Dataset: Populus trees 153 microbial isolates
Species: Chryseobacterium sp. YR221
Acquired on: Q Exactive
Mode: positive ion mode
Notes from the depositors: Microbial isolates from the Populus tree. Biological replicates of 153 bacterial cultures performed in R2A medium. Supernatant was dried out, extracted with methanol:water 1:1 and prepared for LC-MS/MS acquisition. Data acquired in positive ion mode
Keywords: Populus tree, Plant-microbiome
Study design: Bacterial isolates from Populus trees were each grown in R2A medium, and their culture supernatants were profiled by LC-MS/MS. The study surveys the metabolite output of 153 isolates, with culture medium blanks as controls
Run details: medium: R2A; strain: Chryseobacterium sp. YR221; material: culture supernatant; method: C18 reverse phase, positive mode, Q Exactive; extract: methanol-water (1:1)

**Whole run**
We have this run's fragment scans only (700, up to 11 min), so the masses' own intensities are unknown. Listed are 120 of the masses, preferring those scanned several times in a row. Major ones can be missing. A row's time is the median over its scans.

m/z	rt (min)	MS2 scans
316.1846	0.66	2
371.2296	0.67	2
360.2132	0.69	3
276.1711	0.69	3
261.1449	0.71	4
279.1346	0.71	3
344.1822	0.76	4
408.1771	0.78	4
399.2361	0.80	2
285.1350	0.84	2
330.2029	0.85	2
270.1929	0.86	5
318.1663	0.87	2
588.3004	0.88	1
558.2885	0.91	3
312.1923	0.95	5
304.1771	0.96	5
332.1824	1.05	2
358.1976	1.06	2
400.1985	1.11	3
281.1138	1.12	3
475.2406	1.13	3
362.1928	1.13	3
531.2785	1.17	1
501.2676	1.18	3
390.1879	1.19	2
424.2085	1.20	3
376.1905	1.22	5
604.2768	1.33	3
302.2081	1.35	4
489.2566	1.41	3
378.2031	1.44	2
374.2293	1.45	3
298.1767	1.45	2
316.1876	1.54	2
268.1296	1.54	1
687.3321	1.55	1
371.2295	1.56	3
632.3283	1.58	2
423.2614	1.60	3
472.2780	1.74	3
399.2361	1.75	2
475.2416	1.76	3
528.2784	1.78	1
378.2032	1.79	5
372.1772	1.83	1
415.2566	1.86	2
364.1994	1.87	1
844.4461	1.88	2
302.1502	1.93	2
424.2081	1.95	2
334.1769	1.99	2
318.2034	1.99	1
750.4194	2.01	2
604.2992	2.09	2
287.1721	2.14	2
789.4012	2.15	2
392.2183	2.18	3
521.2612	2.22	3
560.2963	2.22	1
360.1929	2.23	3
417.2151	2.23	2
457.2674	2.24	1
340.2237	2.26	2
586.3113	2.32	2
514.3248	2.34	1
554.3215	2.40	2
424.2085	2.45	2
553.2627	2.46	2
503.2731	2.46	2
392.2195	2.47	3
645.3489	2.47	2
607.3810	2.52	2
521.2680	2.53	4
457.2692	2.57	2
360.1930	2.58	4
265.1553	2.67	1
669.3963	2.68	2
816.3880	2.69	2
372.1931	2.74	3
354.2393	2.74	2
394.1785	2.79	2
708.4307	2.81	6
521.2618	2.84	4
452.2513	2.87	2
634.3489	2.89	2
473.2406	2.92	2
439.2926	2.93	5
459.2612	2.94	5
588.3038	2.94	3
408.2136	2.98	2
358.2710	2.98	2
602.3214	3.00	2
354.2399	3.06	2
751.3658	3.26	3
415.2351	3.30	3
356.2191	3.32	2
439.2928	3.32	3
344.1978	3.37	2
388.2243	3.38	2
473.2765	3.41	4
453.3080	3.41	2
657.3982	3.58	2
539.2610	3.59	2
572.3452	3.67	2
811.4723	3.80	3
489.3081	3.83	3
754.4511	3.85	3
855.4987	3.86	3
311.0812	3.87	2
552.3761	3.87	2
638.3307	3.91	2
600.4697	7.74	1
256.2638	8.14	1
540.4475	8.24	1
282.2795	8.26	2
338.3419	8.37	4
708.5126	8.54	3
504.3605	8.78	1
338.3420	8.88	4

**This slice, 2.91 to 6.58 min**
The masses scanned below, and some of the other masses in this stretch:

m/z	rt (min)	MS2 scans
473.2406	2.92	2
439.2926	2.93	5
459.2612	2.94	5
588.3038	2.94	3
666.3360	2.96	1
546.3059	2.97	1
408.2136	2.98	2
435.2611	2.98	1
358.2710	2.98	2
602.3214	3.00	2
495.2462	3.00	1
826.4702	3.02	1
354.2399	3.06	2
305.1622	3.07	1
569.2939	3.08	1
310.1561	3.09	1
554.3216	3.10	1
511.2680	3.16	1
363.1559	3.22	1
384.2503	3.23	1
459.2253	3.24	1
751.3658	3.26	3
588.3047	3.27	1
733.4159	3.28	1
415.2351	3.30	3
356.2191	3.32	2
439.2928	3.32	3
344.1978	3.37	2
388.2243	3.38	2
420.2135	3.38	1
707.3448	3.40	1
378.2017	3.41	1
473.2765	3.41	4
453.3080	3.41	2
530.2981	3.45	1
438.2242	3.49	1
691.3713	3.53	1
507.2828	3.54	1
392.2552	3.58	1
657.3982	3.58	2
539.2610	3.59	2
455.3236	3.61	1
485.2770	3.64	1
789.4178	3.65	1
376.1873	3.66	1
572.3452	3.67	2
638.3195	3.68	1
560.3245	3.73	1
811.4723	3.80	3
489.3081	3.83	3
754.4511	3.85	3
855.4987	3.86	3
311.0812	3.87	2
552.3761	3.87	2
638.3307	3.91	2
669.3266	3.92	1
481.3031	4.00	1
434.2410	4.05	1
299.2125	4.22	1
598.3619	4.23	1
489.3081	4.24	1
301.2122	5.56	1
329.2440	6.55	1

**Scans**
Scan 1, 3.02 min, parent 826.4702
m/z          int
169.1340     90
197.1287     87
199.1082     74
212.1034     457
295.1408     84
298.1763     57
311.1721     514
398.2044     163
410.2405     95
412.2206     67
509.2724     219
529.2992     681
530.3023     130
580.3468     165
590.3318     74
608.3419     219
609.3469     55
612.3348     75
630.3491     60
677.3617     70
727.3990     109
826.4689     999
Small ions: 169.1340 C9H17N2O+.

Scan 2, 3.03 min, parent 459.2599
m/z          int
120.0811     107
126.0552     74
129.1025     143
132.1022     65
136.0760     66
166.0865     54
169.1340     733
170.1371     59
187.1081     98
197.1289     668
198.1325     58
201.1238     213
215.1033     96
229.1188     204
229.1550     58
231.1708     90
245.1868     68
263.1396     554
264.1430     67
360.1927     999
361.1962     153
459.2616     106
Likely formula C24H34N4O5 ([M+H]+, ion C24H35N4O5+). Estimated probability 0.94. Likely class: Polypeptides.
Annotated peaks: m/z 459.2616 C24H35N4O5+ precursor | m/z 360.1927 C19H26N3O4+ | m/z 263.1396 C14H19N2O3+ | m/z 245.1868 C12H25N2O3+ | m/z 231.1708 C11H23N2O3+ | m/z 229.1550 C11H21N2O3+ | m/z 229.1188 C10H17N2O4+ | m/z 215.1033 C9H15N2O4+ | m/z 201.1238 C9H17N2O3+ | m/z 197.1289 C10H17N2O2+ | m/z 187.1081 C8H15N2O3+ | m/z 169.1340 C9H17N2O+ | m/z 166.0865 C9H12NO2+ | m/z 132.1022 C6H14NO2+ | m/z 126.0552 C6H8NO2+
Structure candidates for C24H34N4O5 [M+H]+, most likely first: CC(C)C(N)C(=O)N1CCCC1C(=O)N1CCCC1C(=O)NC(Cc1ccccc1)C(=O)O (in silico): 0.23 | other: 0.77

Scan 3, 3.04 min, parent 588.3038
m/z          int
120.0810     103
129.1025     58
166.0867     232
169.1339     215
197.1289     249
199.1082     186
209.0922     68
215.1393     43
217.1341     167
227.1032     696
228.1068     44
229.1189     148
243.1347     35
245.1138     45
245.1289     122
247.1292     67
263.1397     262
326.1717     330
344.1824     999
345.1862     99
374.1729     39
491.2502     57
Likely formula C29H41N5O8 ([M+H]+, ion C29H42N5O8+). Estimated probability 1.00. Likely class: Polypeptides.
Annotated peaks: m/z 491.2502 C24H35N4O7+ | m/z 344.1824 C15H26N3O6+ | m/z 326.1717 C15H24N3O5+ | m/z 263.1397 C14H19N2O3+ | m/z 247.1292 C10H19N2O5+ | m/z 245.1289 C14H17N2O2+ | m/z 245.1138 C10H17N2O5+ | m/z 229.1189 C10H17N2O4+ | m/z 227.1032 C10H15N2O4+ | m/z 217.1341 C13H17N2O+ | m/z 215.1393 C10H19N2O3+ | m/z 209.0922 C10H13N2O3+ | m/z 199.1082 C9H15N2O3+ | m/z 197.1289 C10H17N2O2+ | m/z 169.1339 C9H17N2O+ | m/z 166.0867 C9H12NO2+

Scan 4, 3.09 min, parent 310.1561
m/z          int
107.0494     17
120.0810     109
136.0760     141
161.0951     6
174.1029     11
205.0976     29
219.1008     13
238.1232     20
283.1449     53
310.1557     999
Ranked ion formulas (unconfirmed): C18H20N3O2+ 0.44. Losses from the precursor: HCN to 283.1449. Small ions: 174.1029 C10H12N3+, 107.0494 C7H7O+.

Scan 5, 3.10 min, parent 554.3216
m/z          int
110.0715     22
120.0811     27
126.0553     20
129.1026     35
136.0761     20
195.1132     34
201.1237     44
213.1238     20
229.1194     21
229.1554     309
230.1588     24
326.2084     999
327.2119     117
Likely formula C26H43N5O8 ([M+H]+, ion C26H44N5O8+). Estimated probability 0.91. Likely class: Polypeptides.
Annotated peaks: m/z 326.2084 C16H28N3O4+ | m/z 229.1554 C11H21N2O3+ | m/z 201.1237 C9H17N2O3+
Structure candidates for C26H43N5O8 [M+H]+, most likely first: CCC(C)C(NC(=O)C1CCCN1C(=O)C1CCCN1C(=O)C(NC(=O)C(N)CC(=O)O)C(C)CC)C(=O)O (in silico): 0.08 | CCC(C)C(NC(=O)C(N)CC(=O)O)C(=O)N1CCCC1C(=O)N1CCCC1C(=O)NC(CC(C)C)C(=O)O (in silico): 0.03 | other: 0.89

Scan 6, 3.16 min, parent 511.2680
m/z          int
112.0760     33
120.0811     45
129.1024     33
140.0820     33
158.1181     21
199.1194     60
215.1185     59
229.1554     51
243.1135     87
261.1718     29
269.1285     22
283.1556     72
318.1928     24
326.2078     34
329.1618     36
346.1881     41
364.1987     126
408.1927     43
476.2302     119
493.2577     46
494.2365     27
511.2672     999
Likely formula C26H34N6O5 ([M+H]+, ion C26H35N6O5+). Estimated probability 0.99. Likely class: Polypeptides.
Annotated peaks: m/z 511.2672 C26H35N6O5+ precursor | m/z 493.2577 C26H33N6O4+ | m/z 476.2302 C26H30N5O4+ | m/z 408.1927 C23H26N3O4+ | m/z 364.1987 C17H26N5O4+ | m/z 346.1881 C17H24N5O3+ | m/z 329.1618 C17H21N4O3+ | m/z 326.2078 C16H28N3O4+ | m/z 318.1928 C16H24N5O2+ | m/z 283.1556 C16H19N4O+ | m/z 269.1285 C16H17N2O2+ | m/z 261.1718 C14H21N4O+ | m/z 243.1135 C14H15N2O2+ | m/z 229.1554 C11H21N2O3+ | m/z 215.1185 C13H15N2O+ | m/z 199.1194 C8H15N4O2+ | m/z 158.1181 C8H16NO2+ | m/z 140.0820 C6H10N3O+ | m/z 112.0760 C6H10NO+

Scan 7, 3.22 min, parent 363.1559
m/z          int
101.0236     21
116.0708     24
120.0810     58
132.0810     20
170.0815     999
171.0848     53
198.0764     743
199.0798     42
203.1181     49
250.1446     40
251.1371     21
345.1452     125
Likely formula C18H22N2O6 ([M+H]+, ion C18H23N2O6+). Estimated probability 0.98. Likely class: Carboxylic acids and derivatives.
Annotated peaks: m/z 345.1452 C18H21N2O5+ | m/z 203.1181 C12H15N2O+ | m/z 198.0764 C9H12NO4+ | m/z 170.0815 C8H12NO3+
Structure candidates for C18H22N2O6 [M+H]+, most likely first: O=C(O)CCC(=O)N1CCCC1C(=O)NC(Cc1ccccc1)C(=O)O (in silico): 0.19 | other: 0.81

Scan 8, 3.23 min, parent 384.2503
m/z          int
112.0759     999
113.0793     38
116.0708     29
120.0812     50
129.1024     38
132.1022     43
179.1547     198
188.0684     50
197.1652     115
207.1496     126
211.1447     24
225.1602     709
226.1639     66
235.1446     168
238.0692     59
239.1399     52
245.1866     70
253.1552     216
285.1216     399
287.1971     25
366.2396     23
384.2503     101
Likely formula C19H33N3O5 ([M+H]+, ion C19H34N3O5+). Estimated probability 0.97.
Annotated peaks: m/z 384.2503 C19H34N3O5+ precursor | m/z 253.1552 C13H21N2O3+ | m/z 245.1866 C12H25N2O3+ | m/z 239.1399 C12H19N2O3+ | m/z 235.1446 C13H19N2O2+ | m/z 225.1602 C12H21N2O2+ | m/z 207.1496 C12H19N2O+ | m/z 197.1652 C11H21N2O+ | m/z 179.1547 C11H19N2+ | m/z 132.1022 C6H14NO2+ | m/z 112.0759 C6H10NO+

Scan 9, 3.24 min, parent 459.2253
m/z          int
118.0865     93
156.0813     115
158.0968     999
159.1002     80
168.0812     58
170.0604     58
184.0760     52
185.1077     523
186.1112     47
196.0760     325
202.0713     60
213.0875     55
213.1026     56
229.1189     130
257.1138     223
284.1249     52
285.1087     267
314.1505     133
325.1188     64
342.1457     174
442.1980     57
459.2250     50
Likely formula C23H30N4O6 ([M+H]+, ion C23H31N4O6+). Estimated probability 1.00. Likely class: Carboxylic acids and derivatives.
Annotated peaks: m/z 459.2250 C23H31N4O6+ precursor | m/z 442.1980 C23H28N3O6+ | m/z 342.1457 C18H20N3O4+ | m/z 325.1188 C18H17N2O4+ | m/z 314.1505 C17H20N3O3+ | m/z 285.1087 C12H17N2O6+ | m/z 284.1249 C12H18N3O5+ | m/z 257.1138 C11H17N2O5+ | m/z 229.1189 C10H17N2O4+ | m/z 213.1026 C13H13N2O+ | m/z 213.0875 C9H13N2O4+ | m/z 202.0713 C8H12NO5+ | m/z 196.0760 C13H10NO+ | m/z 185.1077 C12H13N2+ | m/z 184.0760 C12H10NO+ | m/z 170.0604 C11H8NO+ | m/z 168.0812 C12H10N+ | m/z 158.0968 C11H12N+ | m/z 156.0813 C11H10N+ | m/z 118.0865 C5H12NO2+

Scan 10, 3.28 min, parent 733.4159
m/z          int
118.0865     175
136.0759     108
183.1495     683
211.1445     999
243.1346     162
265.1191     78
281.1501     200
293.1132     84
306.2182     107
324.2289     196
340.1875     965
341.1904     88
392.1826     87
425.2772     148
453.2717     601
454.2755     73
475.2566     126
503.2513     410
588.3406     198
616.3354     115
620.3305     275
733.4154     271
Likely formula C36H56N6O10 ([M+H]+, ion C36H57N6O10+). Estimated probability 0.97. Likely class: Polypeptides.
Annotated peaks: m/z 733.4154 C36H57N6O10+ precursor | m/z 620.3305 C30H46N5O9+ | m/z 616.3354 C31H46N5O8+ | m/z 588.3406 C30H46N5O7+ | m/z 503.2513 C25H35N4O7+ | m/z 475.2566 C24H35N4O6+ | m/z 425.2772 C21H37N4O5+ | m/z 392.1826 C19H26N3O6+ | m/z 340.1875 C16H26N3O5+ | m/z 324.2289 C17H30N3O3+ | m/z 306.2182 C17H28N3O2+ | m/z 293.1132 C14H17N2O5+ | m/z 211.1445 C11H19N2O2+ | m/z 183.1495 C10H19N2O+ | m/z 118.0865 C5H12NO2+

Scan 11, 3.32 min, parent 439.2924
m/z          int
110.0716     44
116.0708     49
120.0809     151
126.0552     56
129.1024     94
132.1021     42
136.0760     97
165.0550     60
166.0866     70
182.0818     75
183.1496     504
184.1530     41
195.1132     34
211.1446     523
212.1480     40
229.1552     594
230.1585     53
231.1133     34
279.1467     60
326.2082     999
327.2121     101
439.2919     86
Likely formula C22H38N4O5 ([M+H]+, ion C22H39N4O5+). Estimated probability 0.96. Likely class: Polypeptides.
Annotated peaks: m/z 439.2919 C22H39N4O5+ precursor | m/z 326.2082 C16H28N3O4+ | m/z 229.1552 C11H21N2O3+ | m/z 211.1446 C11H19N2O2+ | m/z 183.1496 C10H19N2O+ | m/z 182.0818 C9H12NO3+ | m/z 166.0866 C9H12NO2+ | m/z 165.0550 C9H9O3+ | m/z 132.1021 C6H14NO2+ | m/z 126.0552 C6H8NO2+ | m/z 116.0708 C5H10NO2+ | m/z 110.0716 C5H8N3+
Structure candidates for C22H38N4O5 [M+H]+, most likely first: CC(C)CC(N)C(=O)N1CCCC1C(=O)N1CCCC1C(=O)NC(CC(C)C)C(=O)O: 0.09 | CCC(C)C(N)C(=O)N1CCCC1C(=O)N1CCCC1C(=O)NC(CC(C)C)C(=O)O (in silico): 0.07 | CCC(C)C(NC(=O)C1CCCN1C(=O)C1CCCN1C(=O)C(N)CC(C)C)C(=O)O (in silico): 0.04 | CCC(C)C(N)C(=O)N1CCCC1C(=O)N1CCCC1C(=O)NC(C(=O)O)C(C)CC (in silico): 0.04 | other: 0.76

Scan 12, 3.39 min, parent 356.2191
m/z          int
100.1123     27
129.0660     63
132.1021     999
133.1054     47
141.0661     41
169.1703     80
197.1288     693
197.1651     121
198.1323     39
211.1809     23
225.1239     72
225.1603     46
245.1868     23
Likely formula C17H29N3O5 ([M+H]+, ion C17H30N3O5+). Estimated probability 0.90.
Annotated peaks: m/z 225.1603 C12H21N2O2+ | m/z 225.1239 C11H17N2O3+ | m/z 197.1651 C11H21N2O+ | m/z 197.1288 C10H17N2O2+ | m/z 169.1703 C10H21N2+ | m/z 141.0661 C6H9N2O2+ | m/z 132.1021 C6H14NO2+ | m/z 129.0660 C5H9N2O2+

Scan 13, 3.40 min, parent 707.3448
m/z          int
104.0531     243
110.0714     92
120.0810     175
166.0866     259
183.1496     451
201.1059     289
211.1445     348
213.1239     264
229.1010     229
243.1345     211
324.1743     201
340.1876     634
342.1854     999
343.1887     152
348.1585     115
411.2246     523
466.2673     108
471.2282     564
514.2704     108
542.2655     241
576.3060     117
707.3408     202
Likely formula C33H50N6O9S ([M+H]+, ion C33H51N6O9S+). Estimated probability 0.98. Likely class: Polypeptides.
Annotated peaks: m/z 707.3408 C33H51N6O9S+ precursor | m/z 576.3060 C25H46N5O8S+ | m/z 471.2282 C21H35N4O6S+ | m/z 466.2673 C22H36N5O6+ | m/z 411.2246 C19H31N4O6+ | m/z 340.1876 C16H26N3O5+ | m/z 243.1345 C11H19N2O4+ | m/z 213.1239 C10H17N2O3+ | m/z 211.1445 C11H19N2O2+ | m/z 201.1059 C9H17N2OS+ | m/z 183.1496 C10H19N2O+ | m/z 166.0866 C9H12NO2+ | m/z 110.0714 C5H8N3+ | m/z 104.0531 C4H10NS+
Structure candidates for C33H50N6O9S [M+H]+, most likely first: CSCCC(N)C(=O)N1CCCC1C(=O)NC(CC(C)C)C(=O)NC(CCC(=O)O)C(=O)NC(C)C(=O)NC(Cc1ccccc1)C(=O)O (in silico): 0.10 | other: 0.90

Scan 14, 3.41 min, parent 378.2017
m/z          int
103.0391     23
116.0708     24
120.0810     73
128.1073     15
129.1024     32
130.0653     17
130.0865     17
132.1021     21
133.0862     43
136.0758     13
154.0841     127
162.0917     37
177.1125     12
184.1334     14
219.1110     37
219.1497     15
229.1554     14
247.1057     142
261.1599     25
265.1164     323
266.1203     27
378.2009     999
Likely formula C17H29N3O5 ([M+Na]+, ion C17H29N3NaO5+). Estimated probability 0.94.
Annotated peaks: m/z 378.2009 C17H29N3NaO5+ precursor | m/z 265.1164 C11H18N2NaO4+ | m/z 261.1599 C15H21N2O2+ | m/z 247.1057 C11H16N2NaO3+ | m/z 229.1554 C11H21N2O3+ | m/z 219.1497 C13H19N2O+ | m/z 219.1110 C10H16N2NaO2+ | m/z 184.1334 C10H18NO2+ | m/z 162.0917 C10H12NO+ | m/z 154.0841 C6H13NNaO2+ | m/z 132.1021 C6H14NO2+ | m/z 130.0865 C6H12NO2+ | m/z 130.0653 C9H8N+ | m/z 128.1073 C7H14NO+ | m/z 116.0708 C5H10NO2+ | m/z 103.0391 C4H7O3+
Structure candidates for C17H29N3O5 [M+Na]+, most likely first: CC(C)CC(NC(=O)C(CC(C)C)NC(=O)C1CCC(=O)N1)C(=O)O (in silico): 0.05 | CCC(C)C(NC(=O)C1CCC(=O)N1)C(=O)NC(CC(C)C)C(=O)O (in silico): 0.04 | CCC(C)C(NC(=O)C(NC(=O)C1CCC(=O)N1)C(C)CC)C(=O)O (in silico): 0.03 | CCC(C)C(NC(=O)C(CC(C)C)NC(=O)C1CCC(=O)N1)C(=O)O (in silico): 0.03 | other: 0.85

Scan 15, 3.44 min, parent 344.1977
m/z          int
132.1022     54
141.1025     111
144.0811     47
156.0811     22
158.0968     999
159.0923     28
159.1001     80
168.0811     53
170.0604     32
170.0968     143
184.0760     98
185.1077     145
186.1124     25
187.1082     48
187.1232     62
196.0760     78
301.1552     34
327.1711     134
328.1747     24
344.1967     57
Likely formula C19H25N3O3 ([M+H]+, ion C19H26N3O3+). Estimated probability 1.00. Likely class: Carboxylic acids and derivatives.
Annotated peaks: m/z 344.1967 C19H26N3O3+ precursor | m/z 327.1711 C19H23N2O3+ | m/z 196.0760 C13H10NO+ | m/z 187.1232 C12H15N2+ | m/z 187.1082 C8H15N2O3+ | m/z 185.1077 C12H13N2+ | m/z 184.0760 C12H10NO+ | m/z 170.0968 C12H12N+ | m/z 168.0811 C12H10N+ | m/z 158.0968 C11H12N+ | m/z 144.0811 C10H10N+ | m/z 141.1025 C7H13N2O+ | m/z 132.1022 C6H14NO2+
Structure candidates for C19H25N3O3 [M+H]+, most likely first: CCC(C)C(NC(=O)C1Cc2c([nH]c3ccccc23)C(C)N1)C(=O)O (in silico): 0.11 | CC(C)CC(NC(=O)C1Cc2c([nH]c3ccccc23)C(C)N1)C(=O)O (in silico): 0.03 | other: 0.86

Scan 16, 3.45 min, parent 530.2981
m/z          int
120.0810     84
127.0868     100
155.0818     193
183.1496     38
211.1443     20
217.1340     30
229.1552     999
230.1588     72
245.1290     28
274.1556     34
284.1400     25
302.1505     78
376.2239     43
Likely formula C27H39N5O6 ([M+H]+, ion C27H40N5O6+). Estimated probability 0.97. Likely class: Polypeptides.
Annotated peaks: m/z 376.2239 C20H30N3O4+ | m/z 302.1505 C16H20N3O3+ | m/z 229.1552 C11H21N2O3+ | m/z 155.0818 C7H11N2O2+ | m/z 127.0868 C6H11N2O+
Structure candidates for C27H39N5O6 [M+H]+, most likely first: CCC(C)C(NC(=O)C1CCCN1C(=O)C(Cc1ccccc1)NC(=O)C1CCCN1C(=O)CN)C(=O)O: 0.49 | CC(C)CC(NC(=O)C1CCCN1C(=O)C(Cc1ccccc1)NC(=O)C1CCCN1C(=O)CN)C(=O)O: 0.21 | other: 0.30

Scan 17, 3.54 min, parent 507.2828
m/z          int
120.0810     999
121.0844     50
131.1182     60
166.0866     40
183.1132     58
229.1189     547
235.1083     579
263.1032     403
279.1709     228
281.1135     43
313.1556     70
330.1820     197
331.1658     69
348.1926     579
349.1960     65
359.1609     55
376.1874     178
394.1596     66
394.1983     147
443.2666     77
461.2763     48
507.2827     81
Likely formula C25H38N4O7 ([M+H]+, ion C25H39N4O7+). Estimated probability 1.00. Likely class: Polypeptides.
Annotated peaks: m/z 507.2827 C25H39N4O7+ precursor | m/z 461.2763 C24H37N4O5+ | m/z 443.2666 C24H35N4O4+ | m/z 394.1983 C19H28N3O6+ | m/z 376.1874 C19H26N3O5+ | m/z 359.1609 C19H23N2O5+ | m/z 348.1926 C18H26N3O4+ | m/z 331.1658 C18H23N2O4+ | m/z 330.1820 C18H24N3O3+ | m/z 313.1556 C18H21N2O3+ | m/z 281.1135 C13H17N2O5+ | m/z 279.1709 C15H23N2O3+ | m/z 263.1032 C13H15N2O4+ | m/z 235.1083 C12H15N2O3+ | m/z 229.1189 C10H17N2O4+ | m/z 183.1132 C9H15N2O2+ | m/z 166.0866 C9H12NO2+ | m/z 131.1182 C6H15N2O+

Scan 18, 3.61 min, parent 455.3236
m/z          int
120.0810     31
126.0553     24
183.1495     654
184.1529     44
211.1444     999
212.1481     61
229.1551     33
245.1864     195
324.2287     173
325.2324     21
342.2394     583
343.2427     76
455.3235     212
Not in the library, but it fragments like diprotin A (CCC(C)C(N)C(=O)N1CCCC1C(=O)NC(C(=O)O)C(C)CC) offset by +113.0841 = +C6H11NO. Ion C23H43N4O5+, neutral C23H42N4O5. The formula is firmer than the structure.
Annotated peaks: m/z 455.3235 C23H43N4O5+ precursor | m/z 342.2394 C17H32N3O4+ | m/z 324.2287 C17H30N3O3+ | m/z 245.1864 C12H25N2O3+ | m/z 229.1551 C11H21N2O3+ | m/z 211.1444 C11H19N2O2+ | m/z 183.1495 C10H19N2O+ | m/z 126.0553 C6H8NO2+

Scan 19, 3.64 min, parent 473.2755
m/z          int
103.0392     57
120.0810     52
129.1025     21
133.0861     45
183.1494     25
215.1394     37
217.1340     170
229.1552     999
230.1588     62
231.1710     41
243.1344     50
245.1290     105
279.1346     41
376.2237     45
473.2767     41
Likely formula C25H36N4O5 ([M+H]+, ion C25H37N4O5+). Estimated probability 0.97. Likely class: Polypeptides.
Annotated peaks: m/z 473.2767 C25H37N4O5+ precursor | m/z 376.2237 C20H30N3O4+ | m/z 279.1346 C14H19N2O4+ | m/z 245.1290 C14H17N2O2+ | m/z 243.1344 C11H19N2O4+ | m/z 231.1710 C11H23N2O3+ | m/z 229.1552 C11H21N2O3+ | m/z 217.1340 C13H17N2O+ | m/z 103.0392 C4H7O3+
Structure candidates for C25H36N4O5 [M+H]+, most likely first: CCC(C)C(NC(=O)C1CCCN1C(=O)C(Cc1ccccc1)NC(=O)C1CCCN1)C(=O)O (in silico): 0.19 | CC(C)CC(NC(=O)C1CCCN1C(=O)C(Cc1ccccc1)NC(=O)C1CCCN1)C(=O)O (in silico): 0.03 | other: 0.78

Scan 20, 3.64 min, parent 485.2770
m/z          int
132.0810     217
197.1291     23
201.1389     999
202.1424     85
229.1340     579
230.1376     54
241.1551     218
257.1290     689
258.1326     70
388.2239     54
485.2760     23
Likely formula C26H36N4O5 ([M+H]+, ion C26H37N4O5+). Estimated probability 0.95. Likely class: Carboxylic acids and derivatives.
Annotated peaks: m/z 485.2760 C26H37N4O5+ precursor | m/z 388.2239 C21H30N3O4+ | m/z 257.1290 C15H17N2O2+ | m/z 241.1551 C12H21N2O3+ | m/z 229.1340 C14H17N2O+ | m/z 201.1389 C13H17N2+ | m/z 132.0810 C9H10N+

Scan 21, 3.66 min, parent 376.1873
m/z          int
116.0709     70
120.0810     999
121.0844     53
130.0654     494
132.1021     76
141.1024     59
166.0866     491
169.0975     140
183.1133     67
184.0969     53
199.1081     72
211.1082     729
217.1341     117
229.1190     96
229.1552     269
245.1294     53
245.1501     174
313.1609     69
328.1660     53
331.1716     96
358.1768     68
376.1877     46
The ion is C19H26N3O5+. Estimated probability 1.00.
Annotated peaks: m/z 376.1877 C19H26N3O5+ precursor | m/z 358.1768 C19H24N3O4+ | m/z 328.1660 C18H22N3O3+ | m/z 245.1501 C11H21N2O4+ | m/z 245.1294 C14H17N2O2+ | m/z 229.1552 C11H21N2O3+ | m/z 229.1190 C10H17N2O4+ | m/z 217.1341 C13H17N2O+ | m/z 211.1082 C10H15N2O3+ | m/z 199.1081 C9H15N2O3+ | m/z 184.0969 C9H14NO3+ | m/z 183.1133 C9H15N2O2+ | m/z 169.0975 C8H13N2O2+ | m/z 166.0866 C9H12NO2+ | m/z 141.1024 C7H13N2O+ | m/z 132.1021 C6H14NO2+ | m/z 130.0654 C9H8N+ | m/z 116.0709 C5H10NO2+

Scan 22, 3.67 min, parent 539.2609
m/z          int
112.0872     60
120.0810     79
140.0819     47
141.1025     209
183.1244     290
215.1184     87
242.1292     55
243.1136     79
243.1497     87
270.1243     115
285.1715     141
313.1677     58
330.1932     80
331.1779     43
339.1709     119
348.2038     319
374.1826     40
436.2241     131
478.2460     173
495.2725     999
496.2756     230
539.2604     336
Likely formula C27H34N6O6 ([M+H]+, ion C27H35N6O6+). Estimated probability 0.95. Likely class: Carboxylic acids and derivatives.
Annotated peaks: m/z 539.2604 C27H35N6O6+ precursor | m/z 495.2725 C26H35N6O4+ | m/z 478.2460 C26H32N5O4+ | m/z 436.2241 C25H30N3O4+ | m/z 374.1826 C18H24N5O4+ | m/z 348.2038 C17H26N5O3+ | m/z 339.1709 C20H23N2O3+ | m/z 330.1932 C17H24N5O2+ | m/z 285.1715 C16H21N4O+ | m/z 270.1243 C15H16N3O2+ | m/z 243.1497 C15H19N2O+ | m/z 243.1136 C14H15N2O2+ | m/z 242.1292 C14H16N3O+ | m/z 215.1184 C13H15N2O+ | m/z 183.1244 C8H15N4O+ | m/z 141.1025 C7H13N2O+ | m/z 140.0819 C6H10N3O+ | m/z 112.0872 C5H10N3+

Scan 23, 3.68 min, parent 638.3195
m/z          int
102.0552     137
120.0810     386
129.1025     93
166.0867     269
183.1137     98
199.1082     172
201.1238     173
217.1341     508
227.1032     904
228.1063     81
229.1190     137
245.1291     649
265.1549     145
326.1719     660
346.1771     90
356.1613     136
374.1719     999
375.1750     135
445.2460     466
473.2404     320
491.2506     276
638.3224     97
Likely formula C33H43N5O8 ([M+H]+, ion C33H44N5O8+). Estimated probability 1.00.
Annotated peaks: m/z 638.3224 C33H44N5O8+ precursor | m/z 491.2506 C24H35N4O7+ | m/z 473.2404 C24H33N4O6+ | m/z 445.2460 C23H33N4O5+ | m/z 374.1719 C19H24N3O5+ | m/z 356.1613 C19H22N3O4+ | m/z 346.1771 C18H24N3O4+ | m/z 326.1719 C15H24N3O5+ | m/z 265.1549 C14H21N2O3+ | m/z 245.1291 C14H17N2O2+ | m/z 229.1190 C10H17N2O4+ | m/z 227.1032 C10H15N2O4+ | m/z 217.1341 C13H17N2O+ | m/z 201.1238 C9H17N2O3+ | m/z 199.1082 C9H15N2O3+ | m/z 183.1137 C9H15N2O2+ | m/z 166.0867 C9H12NO2+ | m/z 102.0552 C4H8NO2+
Structure candidates for C33H43N5O8 [M+H]+, most likely first: CC(C)C(NC(=O)C(CCC(=O)O)NC(=O)C1CCCN1C(=O)C(N)Cc1ccccc1)C(=O)NC(Cc1ccccc1)C(=O)O (in silico): 0.22 | other: 0.78

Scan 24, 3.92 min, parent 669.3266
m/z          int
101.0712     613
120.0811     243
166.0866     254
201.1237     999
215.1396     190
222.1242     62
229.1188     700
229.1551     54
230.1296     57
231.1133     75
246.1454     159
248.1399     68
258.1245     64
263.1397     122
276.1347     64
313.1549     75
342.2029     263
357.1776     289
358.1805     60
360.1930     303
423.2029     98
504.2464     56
Small ions: 166.0866 C9H12NO2+, 101.0712 C4H9N2O+.

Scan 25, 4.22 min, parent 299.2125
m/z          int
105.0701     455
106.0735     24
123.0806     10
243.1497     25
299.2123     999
Ranked ion formulas (unconfirmed): C19H27N2O+ 0.72. The first would be C19H26N2O as [M+H]+. Assuming C19H27N2O+: assigned ions: 243.1497 C15H19N2O+, 105.0701 C8H9+.

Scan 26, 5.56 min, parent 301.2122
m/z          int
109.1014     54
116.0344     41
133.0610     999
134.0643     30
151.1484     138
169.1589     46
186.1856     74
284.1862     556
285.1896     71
Likely formula C15H28N2O4 ([M+H]+, ion C15H29N2O4+). Estimated probability 0.98. Likely class: Carboxylic acids and derivatives.
Annotated peaks: m/z 284.1862 C15H26NO4+ | m/z 186.1856 C11H24NO+ | m/z 169.1589 C11H21O+ | m/z 151.1484 C11H19+ | m/z 133.0610 C4H9N2O3+ | m/z 116.0344 C4H6NO3+ | m/z 109.1014 C8H13+

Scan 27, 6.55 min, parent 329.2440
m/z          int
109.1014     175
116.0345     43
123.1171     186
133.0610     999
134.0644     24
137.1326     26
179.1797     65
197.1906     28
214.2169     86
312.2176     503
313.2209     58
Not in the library, but it fragments like Asn-C19:0 (CCCCCCCCCCCCCCCCCCC(=O)NC(CC(N)=O)C(=O)O) offset by -84.0939 = -C6H12. Ion C17H33N2O4+, neutral C17H32N2O4. The formula is firmer than the structure.
Annotated peaks: m/z 312.2176 C17H30NO4+ | m/z 214.2169 C13H28NO+ | m/z 197.1906 C13H25O+ | m/z 179.1797 C13H23+ | m/z 137.1326 C10H17+ | m/z 133.0610 C4H9N2O3+ | m/z 123.1171 C9H15+ | m/z 116.0345 C4H6NO3+ | m/z 109.1014 C8H13+

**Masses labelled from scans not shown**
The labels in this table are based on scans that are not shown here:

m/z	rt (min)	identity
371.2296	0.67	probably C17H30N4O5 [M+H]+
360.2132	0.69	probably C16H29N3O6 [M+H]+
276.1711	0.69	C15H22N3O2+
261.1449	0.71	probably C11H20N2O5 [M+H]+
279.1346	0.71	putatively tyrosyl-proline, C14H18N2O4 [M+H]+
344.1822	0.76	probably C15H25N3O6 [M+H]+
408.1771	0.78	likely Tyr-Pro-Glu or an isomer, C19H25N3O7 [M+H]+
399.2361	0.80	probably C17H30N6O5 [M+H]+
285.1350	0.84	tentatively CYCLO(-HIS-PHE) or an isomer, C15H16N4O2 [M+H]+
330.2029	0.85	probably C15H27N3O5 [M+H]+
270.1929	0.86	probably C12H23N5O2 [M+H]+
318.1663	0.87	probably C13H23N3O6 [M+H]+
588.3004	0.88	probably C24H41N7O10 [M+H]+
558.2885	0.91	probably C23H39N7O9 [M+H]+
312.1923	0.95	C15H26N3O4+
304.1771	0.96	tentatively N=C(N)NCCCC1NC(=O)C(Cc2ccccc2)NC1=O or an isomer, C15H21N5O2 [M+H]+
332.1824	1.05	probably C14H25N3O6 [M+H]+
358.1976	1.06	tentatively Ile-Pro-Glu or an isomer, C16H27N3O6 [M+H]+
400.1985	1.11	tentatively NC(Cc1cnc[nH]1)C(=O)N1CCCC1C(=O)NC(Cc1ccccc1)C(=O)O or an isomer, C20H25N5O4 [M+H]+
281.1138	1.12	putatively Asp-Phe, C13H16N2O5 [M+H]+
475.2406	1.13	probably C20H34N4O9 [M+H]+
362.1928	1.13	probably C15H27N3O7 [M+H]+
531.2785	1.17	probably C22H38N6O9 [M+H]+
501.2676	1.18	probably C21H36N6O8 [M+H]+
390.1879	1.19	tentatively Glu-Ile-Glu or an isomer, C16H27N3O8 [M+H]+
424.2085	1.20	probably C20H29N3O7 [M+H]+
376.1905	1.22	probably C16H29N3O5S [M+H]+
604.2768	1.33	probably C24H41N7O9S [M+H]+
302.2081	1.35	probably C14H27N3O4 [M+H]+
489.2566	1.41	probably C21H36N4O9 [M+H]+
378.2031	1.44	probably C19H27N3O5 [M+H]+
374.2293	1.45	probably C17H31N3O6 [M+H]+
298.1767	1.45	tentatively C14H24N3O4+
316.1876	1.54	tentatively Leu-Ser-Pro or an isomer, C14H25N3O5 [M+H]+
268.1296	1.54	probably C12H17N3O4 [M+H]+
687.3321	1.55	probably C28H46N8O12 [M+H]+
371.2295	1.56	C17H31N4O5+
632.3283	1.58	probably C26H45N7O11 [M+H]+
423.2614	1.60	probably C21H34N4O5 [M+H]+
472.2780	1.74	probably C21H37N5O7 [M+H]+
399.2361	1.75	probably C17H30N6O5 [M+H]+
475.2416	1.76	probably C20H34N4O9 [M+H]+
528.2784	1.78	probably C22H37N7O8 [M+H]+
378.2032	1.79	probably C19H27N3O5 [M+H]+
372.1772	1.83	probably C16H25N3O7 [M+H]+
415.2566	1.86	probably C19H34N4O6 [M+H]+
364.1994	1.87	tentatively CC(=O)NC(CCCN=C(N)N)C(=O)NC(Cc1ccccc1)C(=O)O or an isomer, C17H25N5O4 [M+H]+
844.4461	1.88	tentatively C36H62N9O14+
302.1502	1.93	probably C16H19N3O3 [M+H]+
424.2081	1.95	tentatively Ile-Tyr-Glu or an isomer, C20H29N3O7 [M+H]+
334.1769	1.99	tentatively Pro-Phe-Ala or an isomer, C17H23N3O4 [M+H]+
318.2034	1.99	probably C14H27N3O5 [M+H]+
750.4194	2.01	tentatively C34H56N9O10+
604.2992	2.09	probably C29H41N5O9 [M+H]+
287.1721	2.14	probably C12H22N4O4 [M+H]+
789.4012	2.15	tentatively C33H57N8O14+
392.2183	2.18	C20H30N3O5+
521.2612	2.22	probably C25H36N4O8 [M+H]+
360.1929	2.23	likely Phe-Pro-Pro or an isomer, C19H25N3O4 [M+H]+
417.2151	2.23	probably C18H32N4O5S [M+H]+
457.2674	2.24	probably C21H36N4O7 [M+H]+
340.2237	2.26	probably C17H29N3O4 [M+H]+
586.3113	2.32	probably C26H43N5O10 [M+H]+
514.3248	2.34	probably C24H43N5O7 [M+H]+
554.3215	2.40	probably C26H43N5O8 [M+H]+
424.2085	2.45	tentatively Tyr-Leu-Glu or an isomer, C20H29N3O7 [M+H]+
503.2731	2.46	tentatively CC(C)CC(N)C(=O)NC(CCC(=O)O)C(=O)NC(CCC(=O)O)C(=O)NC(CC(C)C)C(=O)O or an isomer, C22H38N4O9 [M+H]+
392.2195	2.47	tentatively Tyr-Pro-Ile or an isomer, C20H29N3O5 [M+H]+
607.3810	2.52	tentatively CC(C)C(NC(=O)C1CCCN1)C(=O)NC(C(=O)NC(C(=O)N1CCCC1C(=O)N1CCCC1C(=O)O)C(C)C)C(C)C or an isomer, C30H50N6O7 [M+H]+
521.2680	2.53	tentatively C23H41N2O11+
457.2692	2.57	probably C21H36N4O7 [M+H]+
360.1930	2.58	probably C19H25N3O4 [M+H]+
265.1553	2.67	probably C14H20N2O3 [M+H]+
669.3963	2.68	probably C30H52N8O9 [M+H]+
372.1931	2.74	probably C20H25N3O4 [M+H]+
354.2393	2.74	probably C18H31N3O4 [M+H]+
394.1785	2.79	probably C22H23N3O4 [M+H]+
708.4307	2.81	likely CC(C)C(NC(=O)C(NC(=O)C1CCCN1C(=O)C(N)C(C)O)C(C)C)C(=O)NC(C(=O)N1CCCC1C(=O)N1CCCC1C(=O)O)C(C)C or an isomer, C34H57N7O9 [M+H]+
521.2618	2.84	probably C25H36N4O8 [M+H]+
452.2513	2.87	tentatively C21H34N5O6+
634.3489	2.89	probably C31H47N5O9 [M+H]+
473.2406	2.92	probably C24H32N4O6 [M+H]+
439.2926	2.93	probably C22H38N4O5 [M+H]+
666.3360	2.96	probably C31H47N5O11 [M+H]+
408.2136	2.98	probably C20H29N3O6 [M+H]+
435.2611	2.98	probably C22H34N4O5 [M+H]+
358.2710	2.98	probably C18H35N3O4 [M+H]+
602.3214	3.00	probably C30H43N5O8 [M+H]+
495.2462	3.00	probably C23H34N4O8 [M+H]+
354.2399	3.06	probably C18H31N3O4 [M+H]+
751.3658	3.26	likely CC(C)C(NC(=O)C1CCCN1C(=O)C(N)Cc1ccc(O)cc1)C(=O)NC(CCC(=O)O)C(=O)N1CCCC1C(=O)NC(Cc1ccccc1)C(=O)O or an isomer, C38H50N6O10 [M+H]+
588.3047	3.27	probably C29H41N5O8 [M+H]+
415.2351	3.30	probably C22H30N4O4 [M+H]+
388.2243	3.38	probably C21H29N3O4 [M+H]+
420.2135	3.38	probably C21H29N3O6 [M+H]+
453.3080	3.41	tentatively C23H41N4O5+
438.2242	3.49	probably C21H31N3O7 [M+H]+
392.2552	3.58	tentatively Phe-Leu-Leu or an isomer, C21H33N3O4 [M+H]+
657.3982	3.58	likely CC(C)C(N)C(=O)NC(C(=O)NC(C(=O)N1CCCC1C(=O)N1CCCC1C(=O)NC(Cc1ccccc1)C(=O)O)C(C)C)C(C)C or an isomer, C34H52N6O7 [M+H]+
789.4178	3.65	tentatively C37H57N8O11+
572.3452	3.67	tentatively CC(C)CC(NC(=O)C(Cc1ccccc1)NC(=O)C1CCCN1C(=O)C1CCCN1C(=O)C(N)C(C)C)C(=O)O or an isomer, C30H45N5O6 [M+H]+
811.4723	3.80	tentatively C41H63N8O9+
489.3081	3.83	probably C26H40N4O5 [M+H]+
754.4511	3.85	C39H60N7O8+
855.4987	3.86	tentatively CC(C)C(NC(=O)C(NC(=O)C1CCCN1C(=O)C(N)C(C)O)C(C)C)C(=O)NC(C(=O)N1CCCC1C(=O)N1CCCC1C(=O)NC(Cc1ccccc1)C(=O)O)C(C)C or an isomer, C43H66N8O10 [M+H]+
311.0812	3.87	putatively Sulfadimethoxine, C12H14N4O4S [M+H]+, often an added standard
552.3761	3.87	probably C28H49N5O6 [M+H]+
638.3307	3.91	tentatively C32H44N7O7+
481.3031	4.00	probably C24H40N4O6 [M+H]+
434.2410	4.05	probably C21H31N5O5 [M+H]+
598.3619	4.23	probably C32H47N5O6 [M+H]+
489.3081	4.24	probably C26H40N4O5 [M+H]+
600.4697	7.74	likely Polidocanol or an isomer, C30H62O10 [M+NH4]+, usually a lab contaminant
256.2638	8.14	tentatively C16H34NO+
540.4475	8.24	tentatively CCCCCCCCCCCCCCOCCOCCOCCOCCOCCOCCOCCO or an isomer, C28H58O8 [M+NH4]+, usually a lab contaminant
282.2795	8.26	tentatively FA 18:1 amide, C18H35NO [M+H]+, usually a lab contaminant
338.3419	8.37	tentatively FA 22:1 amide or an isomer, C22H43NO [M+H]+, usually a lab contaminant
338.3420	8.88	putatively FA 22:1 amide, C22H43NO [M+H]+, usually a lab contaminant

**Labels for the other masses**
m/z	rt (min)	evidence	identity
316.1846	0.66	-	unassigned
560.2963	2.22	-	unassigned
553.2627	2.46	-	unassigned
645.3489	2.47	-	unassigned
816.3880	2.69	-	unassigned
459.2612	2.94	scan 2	probably C24H34N4O5 [M+H]+
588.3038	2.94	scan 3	probably C29H41N5O8 [M+H]+
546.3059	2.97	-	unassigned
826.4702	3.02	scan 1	unassigned
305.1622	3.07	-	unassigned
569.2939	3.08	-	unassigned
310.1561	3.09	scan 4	unassigned
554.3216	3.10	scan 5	probably C26H43N5O8 [M+H]+
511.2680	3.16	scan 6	probably C26H34N6O5 [M+H]+
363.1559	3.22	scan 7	probably C18H22N2O6 [M+H]+
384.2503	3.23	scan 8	probably C19H33N3O5 [M+H]+
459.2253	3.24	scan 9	probably C23H30N4O6 [M+H]+
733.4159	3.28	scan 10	probably C36H56N6O10 [M+H]+
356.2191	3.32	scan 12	probably C17H29N3O5 [M+H]+
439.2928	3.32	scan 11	probably C22H38N4O5 [M+H]+
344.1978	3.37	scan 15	probably C19H25N3O3 [M+H]+
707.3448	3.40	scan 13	probably C33H50N6O9S [M+H]+
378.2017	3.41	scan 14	probably C17H29N3O5 [M+Na]+
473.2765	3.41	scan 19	probably C25H36N4O5 [M+H]+
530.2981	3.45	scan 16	probably C27H39N5O6 [M+H]+
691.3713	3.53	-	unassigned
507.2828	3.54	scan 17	probably C25H38N4O7 [M+H]+
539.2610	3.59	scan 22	probably C27H34N6O6 [M+H]+
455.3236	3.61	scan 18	C23H43N4O5+
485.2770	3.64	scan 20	probably C26H36N4O5 [M+H]+
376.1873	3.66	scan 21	C19H26N3O5+
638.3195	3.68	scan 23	probably C33H43N5O8 [M+H]+
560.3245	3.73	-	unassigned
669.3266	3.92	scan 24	unassigned
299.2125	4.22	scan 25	unassigned
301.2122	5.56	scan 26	probably C15H28N2O4 [M+H]+
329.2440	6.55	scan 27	C17H33N2O4+
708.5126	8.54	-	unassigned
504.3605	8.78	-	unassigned